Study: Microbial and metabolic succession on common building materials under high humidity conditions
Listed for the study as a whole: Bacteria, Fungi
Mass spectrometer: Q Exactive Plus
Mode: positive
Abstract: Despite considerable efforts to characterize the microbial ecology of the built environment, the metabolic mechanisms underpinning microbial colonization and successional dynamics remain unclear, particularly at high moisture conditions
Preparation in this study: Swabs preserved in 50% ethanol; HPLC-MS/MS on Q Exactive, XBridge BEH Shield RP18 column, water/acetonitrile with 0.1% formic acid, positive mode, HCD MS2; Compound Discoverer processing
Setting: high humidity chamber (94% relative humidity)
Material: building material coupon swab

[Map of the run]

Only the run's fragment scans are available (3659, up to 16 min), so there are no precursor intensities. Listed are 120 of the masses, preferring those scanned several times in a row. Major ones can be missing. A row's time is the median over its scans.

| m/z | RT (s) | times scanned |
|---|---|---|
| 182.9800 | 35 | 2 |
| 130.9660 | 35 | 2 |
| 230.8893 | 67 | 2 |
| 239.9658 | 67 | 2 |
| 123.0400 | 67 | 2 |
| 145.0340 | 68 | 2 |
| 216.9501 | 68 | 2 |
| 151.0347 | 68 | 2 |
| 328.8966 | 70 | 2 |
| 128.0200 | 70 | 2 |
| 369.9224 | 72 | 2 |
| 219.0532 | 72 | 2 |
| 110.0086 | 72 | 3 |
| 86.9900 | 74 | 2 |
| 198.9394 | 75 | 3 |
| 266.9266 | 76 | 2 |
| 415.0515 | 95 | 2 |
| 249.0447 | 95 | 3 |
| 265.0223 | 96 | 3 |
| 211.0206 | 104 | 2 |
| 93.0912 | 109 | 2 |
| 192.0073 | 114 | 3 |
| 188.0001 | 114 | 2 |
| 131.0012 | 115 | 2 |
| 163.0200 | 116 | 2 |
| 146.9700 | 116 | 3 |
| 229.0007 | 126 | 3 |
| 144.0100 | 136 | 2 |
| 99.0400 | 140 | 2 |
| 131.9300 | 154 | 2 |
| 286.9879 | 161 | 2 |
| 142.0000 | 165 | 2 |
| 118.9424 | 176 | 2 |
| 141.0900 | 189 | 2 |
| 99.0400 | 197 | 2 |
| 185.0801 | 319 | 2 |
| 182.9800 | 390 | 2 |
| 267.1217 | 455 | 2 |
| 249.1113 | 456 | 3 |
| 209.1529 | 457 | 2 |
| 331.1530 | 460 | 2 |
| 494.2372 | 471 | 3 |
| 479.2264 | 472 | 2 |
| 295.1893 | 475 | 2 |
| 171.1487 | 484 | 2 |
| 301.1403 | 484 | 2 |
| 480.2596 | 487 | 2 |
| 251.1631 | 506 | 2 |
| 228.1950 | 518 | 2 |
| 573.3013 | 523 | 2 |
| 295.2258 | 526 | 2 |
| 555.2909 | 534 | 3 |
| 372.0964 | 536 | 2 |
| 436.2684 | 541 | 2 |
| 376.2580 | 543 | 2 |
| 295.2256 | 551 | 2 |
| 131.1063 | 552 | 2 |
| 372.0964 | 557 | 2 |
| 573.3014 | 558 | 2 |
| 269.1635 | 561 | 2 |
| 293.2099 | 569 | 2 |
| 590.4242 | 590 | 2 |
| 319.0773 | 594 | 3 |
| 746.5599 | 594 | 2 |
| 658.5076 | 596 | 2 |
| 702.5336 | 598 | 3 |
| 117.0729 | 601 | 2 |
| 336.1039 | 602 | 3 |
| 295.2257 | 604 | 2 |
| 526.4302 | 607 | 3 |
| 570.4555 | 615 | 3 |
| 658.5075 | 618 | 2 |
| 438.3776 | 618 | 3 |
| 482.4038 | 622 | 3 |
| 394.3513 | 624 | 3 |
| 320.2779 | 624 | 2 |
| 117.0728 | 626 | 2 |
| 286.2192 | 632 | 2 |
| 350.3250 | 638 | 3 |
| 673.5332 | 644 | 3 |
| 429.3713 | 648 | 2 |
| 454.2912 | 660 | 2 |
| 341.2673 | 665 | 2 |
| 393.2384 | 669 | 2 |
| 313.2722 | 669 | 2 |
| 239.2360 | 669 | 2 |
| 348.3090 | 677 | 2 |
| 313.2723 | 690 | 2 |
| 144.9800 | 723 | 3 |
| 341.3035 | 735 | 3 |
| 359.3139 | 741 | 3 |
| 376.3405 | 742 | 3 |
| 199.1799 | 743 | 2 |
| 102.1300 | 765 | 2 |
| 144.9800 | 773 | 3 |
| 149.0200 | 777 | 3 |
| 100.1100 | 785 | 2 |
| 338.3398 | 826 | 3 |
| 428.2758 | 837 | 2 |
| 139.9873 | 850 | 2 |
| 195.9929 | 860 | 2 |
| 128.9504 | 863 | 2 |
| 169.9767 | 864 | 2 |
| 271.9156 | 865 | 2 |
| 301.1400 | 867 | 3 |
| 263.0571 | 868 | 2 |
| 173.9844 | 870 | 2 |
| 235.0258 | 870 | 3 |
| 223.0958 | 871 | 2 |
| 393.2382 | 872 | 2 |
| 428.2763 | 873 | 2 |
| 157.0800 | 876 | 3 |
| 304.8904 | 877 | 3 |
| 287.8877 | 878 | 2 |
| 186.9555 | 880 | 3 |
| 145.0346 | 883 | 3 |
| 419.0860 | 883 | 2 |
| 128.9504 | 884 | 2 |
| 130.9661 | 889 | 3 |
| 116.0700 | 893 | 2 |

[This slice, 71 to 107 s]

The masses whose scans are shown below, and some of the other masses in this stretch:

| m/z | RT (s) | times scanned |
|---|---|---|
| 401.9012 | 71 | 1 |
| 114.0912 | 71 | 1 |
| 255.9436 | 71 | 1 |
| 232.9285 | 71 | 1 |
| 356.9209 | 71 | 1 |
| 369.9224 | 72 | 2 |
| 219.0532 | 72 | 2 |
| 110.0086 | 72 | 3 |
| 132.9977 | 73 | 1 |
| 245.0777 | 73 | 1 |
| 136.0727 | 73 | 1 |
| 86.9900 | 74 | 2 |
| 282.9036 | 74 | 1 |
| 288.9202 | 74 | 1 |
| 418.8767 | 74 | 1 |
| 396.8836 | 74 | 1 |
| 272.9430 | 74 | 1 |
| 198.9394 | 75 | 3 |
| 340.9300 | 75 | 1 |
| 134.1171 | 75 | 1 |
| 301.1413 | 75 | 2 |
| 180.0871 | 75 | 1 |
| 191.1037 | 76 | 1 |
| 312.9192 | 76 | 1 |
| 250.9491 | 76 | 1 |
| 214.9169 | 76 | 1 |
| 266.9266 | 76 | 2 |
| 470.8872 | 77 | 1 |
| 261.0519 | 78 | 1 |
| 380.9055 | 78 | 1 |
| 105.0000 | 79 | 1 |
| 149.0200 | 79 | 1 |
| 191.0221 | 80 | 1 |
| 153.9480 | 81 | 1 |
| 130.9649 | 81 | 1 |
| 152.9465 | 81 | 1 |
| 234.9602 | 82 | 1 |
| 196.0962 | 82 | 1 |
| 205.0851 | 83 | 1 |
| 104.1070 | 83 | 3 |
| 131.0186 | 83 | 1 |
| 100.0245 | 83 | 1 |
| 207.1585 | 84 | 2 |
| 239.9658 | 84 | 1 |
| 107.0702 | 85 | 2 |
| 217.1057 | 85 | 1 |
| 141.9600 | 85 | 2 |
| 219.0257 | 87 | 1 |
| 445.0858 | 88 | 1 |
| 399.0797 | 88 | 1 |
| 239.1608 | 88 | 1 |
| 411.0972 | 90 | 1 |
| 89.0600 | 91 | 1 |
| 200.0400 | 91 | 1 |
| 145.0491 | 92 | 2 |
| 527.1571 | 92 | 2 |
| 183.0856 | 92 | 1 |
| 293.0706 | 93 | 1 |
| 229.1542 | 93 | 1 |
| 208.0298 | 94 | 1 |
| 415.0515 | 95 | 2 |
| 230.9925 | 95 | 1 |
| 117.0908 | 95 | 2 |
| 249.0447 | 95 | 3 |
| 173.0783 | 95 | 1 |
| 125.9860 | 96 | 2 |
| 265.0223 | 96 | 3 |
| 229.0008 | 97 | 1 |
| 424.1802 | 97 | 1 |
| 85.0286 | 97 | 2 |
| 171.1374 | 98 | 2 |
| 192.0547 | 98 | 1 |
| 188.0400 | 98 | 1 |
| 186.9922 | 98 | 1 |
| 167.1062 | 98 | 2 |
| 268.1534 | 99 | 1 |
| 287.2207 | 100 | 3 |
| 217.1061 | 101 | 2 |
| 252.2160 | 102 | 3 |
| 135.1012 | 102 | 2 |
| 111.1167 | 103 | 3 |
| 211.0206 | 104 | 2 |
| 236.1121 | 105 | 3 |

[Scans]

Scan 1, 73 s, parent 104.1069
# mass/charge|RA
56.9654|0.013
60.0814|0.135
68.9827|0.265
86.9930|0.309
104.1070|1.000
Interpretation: The ion is C5H14NO+.

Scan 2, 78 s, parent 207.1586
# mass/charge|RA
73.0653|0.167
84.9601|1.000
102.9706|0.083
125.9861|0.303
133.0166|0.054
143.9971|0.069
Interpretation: Likely formula C10H22O4 ([M+H]+, ion C10H23O4+). Much of the strong signal is not assigned to this ion.

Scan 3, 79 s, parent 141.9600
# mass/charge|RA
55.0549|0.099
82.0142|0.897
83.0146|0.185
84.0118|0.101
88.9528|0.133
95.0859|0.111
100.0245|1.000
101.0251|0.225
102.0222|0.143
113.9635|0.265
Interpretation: No confident match or formula.

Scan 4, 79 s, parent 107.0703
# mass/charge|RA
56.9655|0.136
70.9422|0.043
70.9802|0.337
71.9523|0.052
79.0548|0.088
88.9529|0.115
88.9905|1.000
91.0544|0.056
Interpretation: Best ion formula, uncertain: C4H11O3+. This ion alone may not settle the call. Much of the strong signal is not assigned to this ion.

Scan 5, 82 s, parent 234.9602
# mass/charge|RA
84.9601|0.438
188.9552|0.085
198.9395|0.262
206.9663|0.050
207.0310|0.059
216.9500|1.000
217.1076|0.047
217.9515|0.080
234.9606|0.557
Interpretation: Likely inorganic or metal-containing ion. Estimated probability 0.80.

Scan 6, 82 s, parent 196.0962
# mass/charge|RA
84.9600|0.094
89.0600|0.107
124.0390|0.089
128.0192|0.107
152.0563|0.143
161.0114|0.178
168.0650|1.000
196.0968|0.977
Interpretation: Likely formula C10H14NO3 ([M]+, ion C10H14NO3+). Estimated probability 0.88.
Peaks:
89.0600 C4H9O2+
124.0390 C6H6NO2+ (loss of C4H8O)
168.0650 C8H10NO3+ (loss of C2H4)
196.0968 precursor
Candidates for C10H14NO3 [M]+, with the chance of each:
CCOC(=O)c1ccc[n+](CCO)c1 (in silico), p=13%
CCOC(=O)c1cc[n+](CCO)cc1 (in silico), p=7%
other, p=80%

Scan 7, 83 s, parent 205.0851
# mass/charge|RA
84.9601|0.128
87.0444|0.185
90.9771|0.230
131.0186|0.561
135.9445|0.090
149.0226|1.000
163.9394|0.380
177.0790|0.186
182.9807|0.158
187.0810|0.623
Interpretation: Best ion formula, uncertain: C12H13O3+. This scan alone may not settle the call. Much of the strong signal is not assigned to this ion.

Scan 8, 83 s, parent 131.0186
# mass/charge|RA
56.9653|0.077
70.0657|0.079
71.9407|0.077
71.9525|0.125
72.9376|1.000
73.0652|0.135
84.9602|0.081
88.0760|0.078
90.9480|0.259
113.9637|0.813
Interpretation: Likely inorganic or metal-containing ion. Estimated probability 0.80.

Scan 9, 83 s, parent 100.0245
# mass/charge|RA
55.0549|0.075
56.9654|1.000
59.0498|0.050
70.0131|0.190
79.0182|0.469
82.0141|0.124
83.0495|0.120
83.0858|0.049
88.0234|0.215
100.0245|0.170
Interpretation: Mass differences fit H2O to 82.0141, CH2O to 70.0131.

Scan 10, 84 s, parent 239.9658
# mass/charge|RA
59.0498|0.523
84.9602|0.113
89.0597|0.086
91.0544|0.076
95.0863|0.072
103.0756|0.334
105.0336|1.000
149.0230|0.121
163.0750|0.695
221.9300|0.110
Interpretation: Likely inorganic or metal-containing ion. This scan alone may not settle the call. Estimated probability 0.78.

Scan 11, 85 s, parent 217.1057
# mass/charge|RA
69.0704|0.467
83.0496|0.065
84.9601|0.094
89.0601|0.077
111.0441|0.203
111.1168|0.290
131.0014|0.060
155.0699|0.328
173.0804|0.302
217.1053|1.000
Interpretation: Likely formula C10H16O5 ([M+H]+, ion C10H17O5+). Estimated probability 0.86.
Peaks:
69.0704 C5H9+
83.0496 C5H7O+
89.0601 C4H9O2+
111.0441 C6H7O2+
111.1168 C8H15+
155.0699 C8H11O3+ (loss of C2H6O2)
173.0804 C8H13O4+ (loss of C2H4O)
217.1053 precursor

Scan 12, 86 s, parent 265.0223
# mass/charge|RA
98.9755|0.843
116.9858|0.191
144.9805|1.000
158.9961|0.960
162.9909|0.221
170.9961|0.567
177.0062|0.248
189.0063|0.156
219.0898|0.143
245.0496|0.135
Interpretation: Probably not a sample metabolite as such: calcium adduct ion, CaC7H13O8+. Estimated probability 0.68.

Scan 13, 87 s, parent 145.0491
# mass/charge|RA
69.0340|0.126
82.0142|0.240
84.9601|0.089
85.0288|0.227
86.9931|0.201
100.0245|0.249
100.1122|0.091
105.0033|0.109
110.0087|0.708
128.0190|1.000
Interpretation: The ion is C6H9O4+. This scan alone may not settle the call.

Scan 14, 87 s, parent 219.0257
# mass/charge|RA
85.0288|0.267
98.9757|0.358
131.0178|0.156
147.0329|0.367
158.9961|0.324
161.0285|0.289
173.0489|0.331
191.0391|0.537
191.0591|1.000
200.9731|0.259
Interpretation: Likely formula C6H12O6 ([M+K]+, ion C6H12KO6+). Much of the strong signal is not assigned to this ion.

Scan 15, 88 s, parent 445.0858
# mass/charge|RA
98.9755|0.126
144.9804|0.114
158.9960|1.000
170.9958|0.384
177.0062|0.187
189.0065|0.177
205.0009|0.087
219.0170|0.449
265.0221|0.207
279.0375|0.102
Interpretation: Mass differences fit C6H12O6 to 265.0221.

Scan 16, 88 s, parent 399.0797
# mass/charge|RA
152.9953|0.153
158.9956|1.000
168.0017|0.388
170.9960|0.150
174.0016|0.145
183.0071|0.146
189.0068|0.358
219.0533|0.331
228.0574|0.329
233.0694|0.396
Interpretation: No annotation.

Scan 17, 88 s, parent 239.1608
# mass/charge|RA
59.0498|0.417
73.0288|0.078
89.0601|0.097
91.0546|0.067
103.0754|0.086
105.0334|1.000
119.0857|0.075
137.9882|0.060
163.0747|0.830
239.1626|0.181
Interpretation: Best ion formula, uncertain: C12H24NaO3+. This spectrum alone may not be enough to confirm it.

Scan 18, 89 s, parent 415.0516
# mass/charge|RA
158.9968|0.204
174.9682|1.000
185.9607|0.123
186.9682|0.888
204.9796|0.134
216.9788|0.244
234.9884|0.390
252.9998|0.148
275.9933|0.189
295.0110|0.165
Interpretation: Likely inorganic or metal-containing ion. Estimated probability 0.80.

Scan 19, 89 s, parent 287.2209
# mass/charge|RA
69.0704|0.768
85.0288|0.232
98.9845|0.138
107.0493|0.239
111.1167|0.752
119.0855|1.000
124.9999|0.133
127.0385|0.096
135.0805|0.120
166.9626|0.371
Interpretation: Likely 2,2,4-Trimethyl-1,3-pentadienol diisobutyrate, CC(C)C(=O)OCC(C)(C)C(OC(=O)C(C)C)C(C)C (C16H30O4, [M+H]+). Estimated probability 0.77.
Peaks:
69.0704 C5H9+
85.0288 C4H5O2+
107.0493 C7H7O+
111.1167 C8H15+
119.0855 C9H11+
127.0385 C6H7O3+
135.0805 C9H11O+
Candidates for C16H30O4 [M+H]+, with the chance of each:
2,2,4-Trimethyl-1,3-pentadienol diisobutyrate, CC(C)C(=O)OCC(C)(C)C(OC(=O)C(C)C)C(C)C, p=77%
other, p=23%

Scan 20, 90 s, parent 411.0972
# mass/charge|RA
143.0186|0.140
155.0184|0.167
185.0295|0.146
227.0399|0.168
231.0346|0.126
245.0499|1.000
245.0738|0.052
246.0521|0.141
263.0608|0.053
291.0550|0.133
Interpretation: Mass differences fit C6H12O6 to 231.0346. Ranked ion formulas (unconfirmed): C19H20N2NaO5S+ 0.13.

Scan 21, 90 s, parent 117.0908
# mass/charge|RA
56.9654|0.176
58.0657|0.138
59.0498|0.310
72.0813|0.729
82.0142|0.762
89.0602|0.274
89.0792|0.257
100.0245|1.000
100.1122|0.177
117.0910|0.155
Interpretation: Likely formula C6H12O2 ([M+H]+, ion C6H13O2+). Much of the strong signal is not assigned to this ion.

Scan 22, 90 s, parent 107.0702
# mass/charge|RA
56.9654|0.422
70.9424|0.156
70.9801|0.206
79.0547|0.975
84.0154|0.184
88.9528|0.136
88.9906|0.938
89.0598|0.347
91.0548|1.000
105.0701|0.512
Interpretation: The ion is C4H11O3+. This scan alone may not settle the call. Much of the strong signal is not assigned to this ion.

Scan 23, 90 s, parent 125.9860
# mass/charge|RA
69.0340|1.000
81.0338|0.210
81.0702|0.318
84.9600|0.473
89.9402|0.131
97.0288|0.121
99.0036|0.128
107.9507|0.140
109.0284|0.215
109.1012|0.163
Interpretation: Probably not a sample metabolite as such: calcium adduct ion, CaC3H4NO2+. This scan alone may not settle the call. Estimated probability 0.77.

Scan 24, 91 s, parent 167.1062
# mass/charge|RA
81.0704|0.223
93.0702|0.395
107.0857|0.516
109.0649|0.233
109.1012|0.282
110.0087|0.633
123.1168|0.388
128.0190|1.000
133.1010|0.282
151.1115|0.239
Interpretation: The ion is C10H15O2+.

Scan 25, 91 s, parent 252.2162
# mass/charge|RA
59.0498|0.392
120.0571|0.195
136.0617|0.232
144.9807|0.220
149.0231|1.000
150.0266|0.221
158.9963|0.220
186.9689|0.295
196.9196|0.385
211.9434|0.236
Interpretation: Best ion formula, uncertain: C12H30NO4+. This spectrum alone may not be enough to confirm it. Much of the strong signal is not assigned to this ion.

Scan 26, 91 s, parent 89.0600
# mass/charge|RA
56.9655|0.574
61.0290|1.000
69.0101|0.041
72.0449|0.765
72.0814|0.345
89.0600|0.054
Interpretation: The ion is C4H9O2+. This scan alone may not settle the call. Much of the strong signal is not assigned to this ion.

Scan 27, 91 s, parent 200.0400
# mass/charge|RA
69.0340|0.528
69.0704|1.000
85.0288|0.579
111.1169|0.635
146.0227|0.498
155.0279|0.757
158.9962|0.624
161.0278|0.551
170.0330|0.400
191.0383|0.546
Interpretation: Low-mass fragments fit 69.0704 C5H9+, 69.0340 C4H5O+.

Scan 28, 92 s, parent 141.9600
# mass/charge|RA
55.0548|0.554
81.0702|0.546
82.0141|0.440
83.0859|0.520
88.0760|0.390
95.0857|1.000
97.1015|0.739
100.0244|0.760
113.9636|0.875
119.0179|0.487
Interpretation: Unknown.

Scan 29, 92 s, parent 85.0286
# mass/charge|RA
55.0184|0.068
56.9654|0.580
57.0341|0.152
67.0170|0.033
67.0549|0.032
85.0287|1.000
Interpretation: The ion is C4H5O2+. This scan alone may not settle the call.

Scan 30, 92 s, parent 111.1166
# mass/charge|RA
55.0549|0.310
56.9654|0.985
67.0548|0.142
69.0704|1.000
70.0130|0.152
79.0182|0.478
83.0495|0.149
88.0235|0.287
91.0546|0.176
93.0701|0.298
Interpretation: Best ion formula, uncertain: C8H15+. This scan alone may not settle the call.

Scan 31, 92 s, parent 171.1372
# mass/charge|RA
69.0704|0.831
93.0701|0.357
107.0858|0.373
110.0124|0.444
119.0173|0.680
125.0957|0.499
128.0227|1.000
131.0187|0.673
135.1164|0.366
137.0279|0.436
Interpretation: Likely formula C10H18O2 ([M+H]+, ion C10H19O2+). Estimated probability 0.97.
Peaks:
69.0704 C5H9+
93.0701 C7H9+
107.0858 C8H11+
125.0957 C8H13O+ (loss of C2H6O)
135.1164 C10H15+ (loss of 2 H2O)

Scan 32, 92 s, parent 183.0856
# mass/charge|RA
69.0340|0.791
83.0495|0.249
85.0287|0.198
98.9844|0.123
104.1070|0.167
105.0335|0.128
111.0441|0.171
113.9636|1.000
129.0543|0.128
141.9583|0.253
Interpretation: The ion is C6H15O6+.

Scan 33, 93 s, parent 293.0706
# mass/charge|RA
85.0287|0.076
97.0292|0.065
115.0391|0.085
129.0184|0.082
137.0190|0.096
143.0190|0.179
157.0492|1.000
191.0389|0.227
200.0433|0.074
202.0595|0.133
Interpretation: Low-mass fragments fit 115.0391 C5H7O3+, 97.0292 C5H5O2+, 85.0287 C4H5O2+.

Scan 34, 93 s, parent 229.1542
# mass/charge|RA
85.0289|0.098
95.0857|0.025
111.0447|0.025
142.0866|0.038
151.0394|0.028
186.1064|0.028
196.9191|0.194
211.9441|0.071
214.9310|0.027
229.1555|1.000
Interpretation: The ion is C11H21N2O3+. This scan alone may not settle the call.

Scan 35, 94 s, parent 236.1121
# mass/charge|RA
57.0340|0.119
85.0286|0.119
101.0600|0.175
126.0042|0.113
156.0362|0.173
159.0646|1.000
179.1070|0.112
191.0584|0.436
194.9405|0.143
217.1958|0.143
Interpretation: [M+NH4]+ of C9H14O6; a weak lead is triacetin, CC(=O)OCC(COC(C)=O)OC(C)=O or something close to it. Estimated probability 0.58.
Peaks:
57.0340 C3H5O+
85.0286 C4H5O2+
101.0600 C5H9O2+
159.0646 C7H11O4+ (loss of C2H7NO2)
Candidates for C9H14O6 [M+NH4]+, with the chance of each:
triacetin, CC(=O)OCC(COC(C)=O)OC(C)=O, p=39%
other, p=61%

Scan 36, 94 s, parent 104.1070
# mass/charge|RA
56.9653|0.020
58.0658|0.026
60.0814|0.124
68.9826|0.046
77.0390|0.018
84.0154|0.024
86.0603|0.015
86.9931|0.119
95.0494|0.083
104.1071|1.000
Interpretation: Likely Choline, C[N+](C)(C)CCO (C5H14NO, [M]+).

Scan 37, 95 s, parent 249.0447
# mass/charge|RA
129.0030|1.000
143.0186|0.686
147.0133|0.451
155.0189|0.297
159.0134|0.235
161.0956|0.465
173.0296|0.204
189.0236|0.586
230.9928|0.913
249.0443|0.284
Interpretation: Mass differences fit C2H4O2 to 189.0236.

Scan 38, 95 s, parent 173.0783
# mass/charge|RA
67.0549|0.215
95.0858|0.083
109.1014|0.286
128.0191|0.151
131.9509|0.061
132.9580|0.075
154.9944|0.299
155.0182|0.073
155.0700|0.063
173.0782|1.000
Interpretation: Best ion formula, uncertain: C6H14NaO4+. This scan alone may not settle the call.

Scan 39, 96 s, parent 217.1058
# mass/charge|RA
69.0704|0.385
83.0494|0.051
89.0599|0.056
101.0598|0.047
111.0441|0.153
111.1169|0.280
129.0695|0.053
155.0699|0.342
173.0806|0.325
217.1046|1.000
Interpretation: Ranked ion formulas (unconfirmed): C10H17O5+ 0.75. If right, neutral C10H16O5, [M+H]+. If C10H17O5+: assigned product ions: 173.0806 C8H13O4+, 155.0699 C8H11O3+, 111.1169 C8H15+, 111.0441 C6H7O2+, 101.0598 C5H9O2+, 89.0599 C4H9O2+, 83.0494 C5H7O+, 69.0704 C5H9+. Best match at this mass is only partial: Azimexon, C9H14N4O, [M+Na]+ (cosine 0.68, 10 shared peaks).

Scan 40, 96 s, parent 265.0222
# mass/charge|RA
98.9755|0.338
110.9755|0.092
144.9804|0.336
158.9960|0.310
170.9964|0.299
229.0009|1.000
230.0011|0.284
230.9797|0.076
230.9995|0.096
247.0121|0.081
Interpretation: Mass differences fit 2 H2O to 229.0009. Ranked ion formulas (unconfirmed): C5H15O8P2+ 0.64. If right, neutral C5H14O8P2, [M+H]+. If C5H15O8P2+: fragment formulas: 247.0121 C5H13O7P2+, 229.0009 C5H11O6P2+, 170.9964 C3H9O4P2+, 158.9960 C2H9O4P2+, 144.9804 CH7O4P2+.

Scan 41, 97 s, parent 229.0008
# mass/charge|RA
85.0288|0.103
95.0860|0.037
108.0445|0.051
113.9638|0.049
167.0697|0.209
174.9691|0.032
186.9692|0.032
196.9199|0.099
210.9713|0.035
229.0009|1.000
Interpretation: Mass differences fit 3 H2O to 174.9691. Low-mass fragments fit 85.0288 C4H5O2+.

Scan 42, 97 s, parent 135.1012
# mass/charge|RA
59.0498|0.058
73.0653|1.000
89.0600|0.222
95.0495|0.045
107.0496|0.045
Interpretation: Likely 2-(2-Ethoxyethoxy)ethanol, CCOCCOCCO (C6H14O3, [M+H]+). Estimated probability 0.80.
Peaks:
59.0498 C3H7O+ (loss of C3H8O2)
73.0653 C4H9O+ (*CCOCC)
89.0600 C4H9O2+ (loss of C2H6O)
Candidates for C6H14O3 [M+H]+, with the chance of each:
2-(2-Ethoxyethoxy)ethanol, CCOCCOCCO, p=80%
other, p=20%

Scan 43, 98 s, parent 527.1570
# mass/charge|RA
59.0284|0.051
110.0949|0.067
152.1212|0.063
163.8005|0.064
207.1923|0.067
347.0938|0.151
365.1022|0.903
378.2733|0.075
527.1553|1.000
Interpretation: Best ion formula, uncertain: C18H32NaO16+. This scan alone may not settle the call.

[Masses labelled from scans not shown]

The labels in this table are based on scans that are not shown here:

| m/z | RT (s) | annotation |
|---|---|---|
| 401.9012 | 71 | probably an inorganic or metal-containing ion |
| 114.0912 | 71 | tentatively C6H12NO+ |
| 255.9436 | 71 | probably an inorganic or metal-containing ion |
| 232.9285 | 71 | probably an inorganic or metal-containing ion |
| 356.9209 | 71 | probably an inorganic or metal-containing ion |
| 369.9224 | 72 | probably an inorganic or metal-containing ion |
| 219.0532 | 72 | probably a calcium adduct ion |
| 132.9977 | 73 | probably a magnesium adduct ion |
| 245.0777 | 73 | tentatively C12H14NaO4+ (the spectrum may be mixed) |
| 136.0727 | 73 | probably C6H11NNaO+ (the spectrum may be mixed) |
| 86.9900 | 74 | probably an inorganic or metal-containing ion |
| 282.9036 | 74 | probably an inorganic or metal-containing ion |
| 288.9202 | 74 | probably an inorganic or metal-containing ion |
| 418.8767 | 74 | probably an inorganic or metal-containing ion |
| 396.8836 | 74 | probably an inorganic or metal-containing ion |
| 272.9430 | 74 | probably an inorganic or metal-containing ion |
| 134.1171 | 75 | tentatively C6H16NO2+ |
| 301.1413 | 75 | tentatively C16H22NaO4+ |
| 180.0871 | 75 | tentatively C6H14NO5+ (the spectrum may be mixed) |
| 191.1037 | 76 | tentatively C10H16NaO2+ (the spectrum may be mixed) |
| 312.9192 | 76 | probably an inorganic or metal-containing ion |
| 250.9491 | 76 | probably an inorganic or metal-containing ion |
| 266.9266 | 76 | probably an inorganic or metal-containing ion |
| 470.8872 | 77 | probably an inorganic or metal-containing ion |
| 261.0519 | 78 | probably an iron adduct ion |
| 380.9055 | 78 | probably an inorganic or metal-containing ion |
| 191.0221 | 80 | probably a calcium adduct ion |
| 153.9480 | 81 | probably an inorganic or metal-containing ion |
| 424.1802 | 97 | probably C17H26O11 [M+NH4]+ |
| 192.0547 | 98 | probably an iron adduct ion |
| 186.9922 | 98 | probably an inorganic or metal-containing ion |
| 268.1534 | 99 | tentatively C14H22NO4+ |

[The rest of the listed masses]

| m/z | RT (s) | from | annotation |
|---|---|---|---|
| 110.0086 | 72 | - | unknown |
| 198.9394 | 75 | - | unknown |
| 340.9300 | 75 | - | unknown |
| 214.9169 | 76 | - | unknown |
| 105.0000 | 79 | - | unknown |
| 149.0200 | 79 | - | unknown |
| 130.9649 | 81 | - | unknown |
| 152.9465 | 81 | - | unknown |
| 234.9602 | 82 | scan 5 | probably an inorganic or metal-containing ion |
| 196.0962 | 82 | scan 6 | probably C10H14NO3 [M]+ |
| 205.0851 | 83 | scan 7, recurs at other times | tentatively C12H13O3+ (the spectrum may be mixed) (perhaps background, or a peak's tail) |
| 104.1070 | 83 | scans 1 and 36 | likely Choline, C5H14NO [M]+ |
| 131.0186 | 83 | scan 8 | probably an inorganic or metal-containing ion |
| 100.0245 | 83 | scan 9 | unknown |
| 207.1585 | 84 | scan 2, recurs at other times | probably C10H22O4 [M+H]+ (the spectrum may be mixed) (perhaps background, or a peak's tail) |
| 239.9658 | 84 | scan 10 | probably an inorganic or metal-containing ion |
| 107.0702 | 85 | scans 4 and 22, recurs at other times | tentatively C4H11O3+ (the spectrum may be mixed) (perhaps background, or a peak's tail) |
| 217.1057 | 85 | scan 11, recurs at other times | probably C10H16O5 [M+H]+ (perhaps background, or a peak's tail) |
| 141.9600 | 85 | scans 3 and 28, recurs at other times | unknown (perhaps background, or a peak's tail) |
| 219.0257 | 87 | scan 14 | probably C6H12O6 [M+K]+ (the spectrum may be mixed) |
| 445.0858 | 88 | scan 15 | unknown |
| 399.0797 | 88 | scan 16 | unknown |
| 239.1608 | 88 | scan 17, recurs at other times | tentatively C12H24NaO3+ (perhaps background, or a peak's tail) |
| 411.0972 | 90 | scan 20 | unknown |
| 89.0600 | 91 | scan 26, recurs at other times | probably C4H9O2+ (the spectrum may be mixed) (perhaps background, or a peak's tail) |
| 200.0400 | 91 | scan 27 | unknown |
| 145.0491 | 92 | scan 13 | probably C6H9O4+ |
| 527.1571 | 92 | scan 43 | tentatively C18H32NaO16+ |
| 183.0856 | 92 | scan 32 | probably C6H15O6+ |
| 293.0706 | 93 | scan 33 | unknown |
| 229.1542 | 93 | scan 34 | probably C11H21N2O3+ |
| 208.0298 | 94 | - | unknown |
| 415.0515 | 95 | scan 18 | probably an inorganic or metal-containing ion |
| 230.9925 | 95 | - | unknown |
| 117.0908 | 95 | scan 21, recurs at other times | probably C6H12O2 [M+H]+ (the spectrum may be mixed) (perhaps background, or a peak's tail) |
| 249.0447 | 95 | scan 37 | unknown |
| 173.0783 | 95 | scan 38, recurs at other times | tentatively C6H14NaO4+ (perhaps background, or a peak's tail) |
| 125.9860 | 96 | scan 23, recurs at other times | probably a calcium adduct ion (perhaps background, or a peak's tail) |
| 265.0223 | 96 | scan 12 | probably a calcium adduct ion |
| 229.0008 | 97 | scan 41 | unknown |
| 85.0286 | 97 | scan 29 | probably C4H5O2+ |
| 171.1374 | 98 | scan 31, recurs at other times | probably C10H18O2 [M+H]+ (perhaps background, or a peak's tail) |
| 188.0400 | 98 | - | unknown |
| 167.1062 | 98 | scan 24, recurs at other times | probably C10H15O2+ (perhaps background, or a peak's tail) |
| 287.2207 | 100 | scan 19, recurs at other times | likely 2,2,4-Trimethyl-1,3-pentadienol diisobutyrate, C16H30O4 [M+H]+, usually a lab contaminant (perhaps background, or a peak's tail) |
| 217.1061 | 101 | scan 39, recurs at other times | unknown (perhaps background, or a peak's tail) |
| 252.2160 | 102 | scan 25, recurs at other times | tentatively C12H30NO4+ (the spectrum may be mixed) (perhaps background, or a peak's tail) |
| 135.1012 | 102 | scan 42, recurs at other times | likely 2-(2-Ethoxyethoxy)ethanol, C6H14O3 [M+H]+, usually a lab contaminant (perhaps background, or a peak's tail) |
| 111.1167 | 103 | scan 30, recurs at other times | tentatively C8H15+ (perhaps background, or a peak's tail) |
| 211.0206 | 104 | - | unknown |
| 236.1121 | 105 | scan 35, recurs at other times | tentatively triacetin or an isomer, C9H14O6 [M+NH4]+ (perhaps background, or a peak's tail) |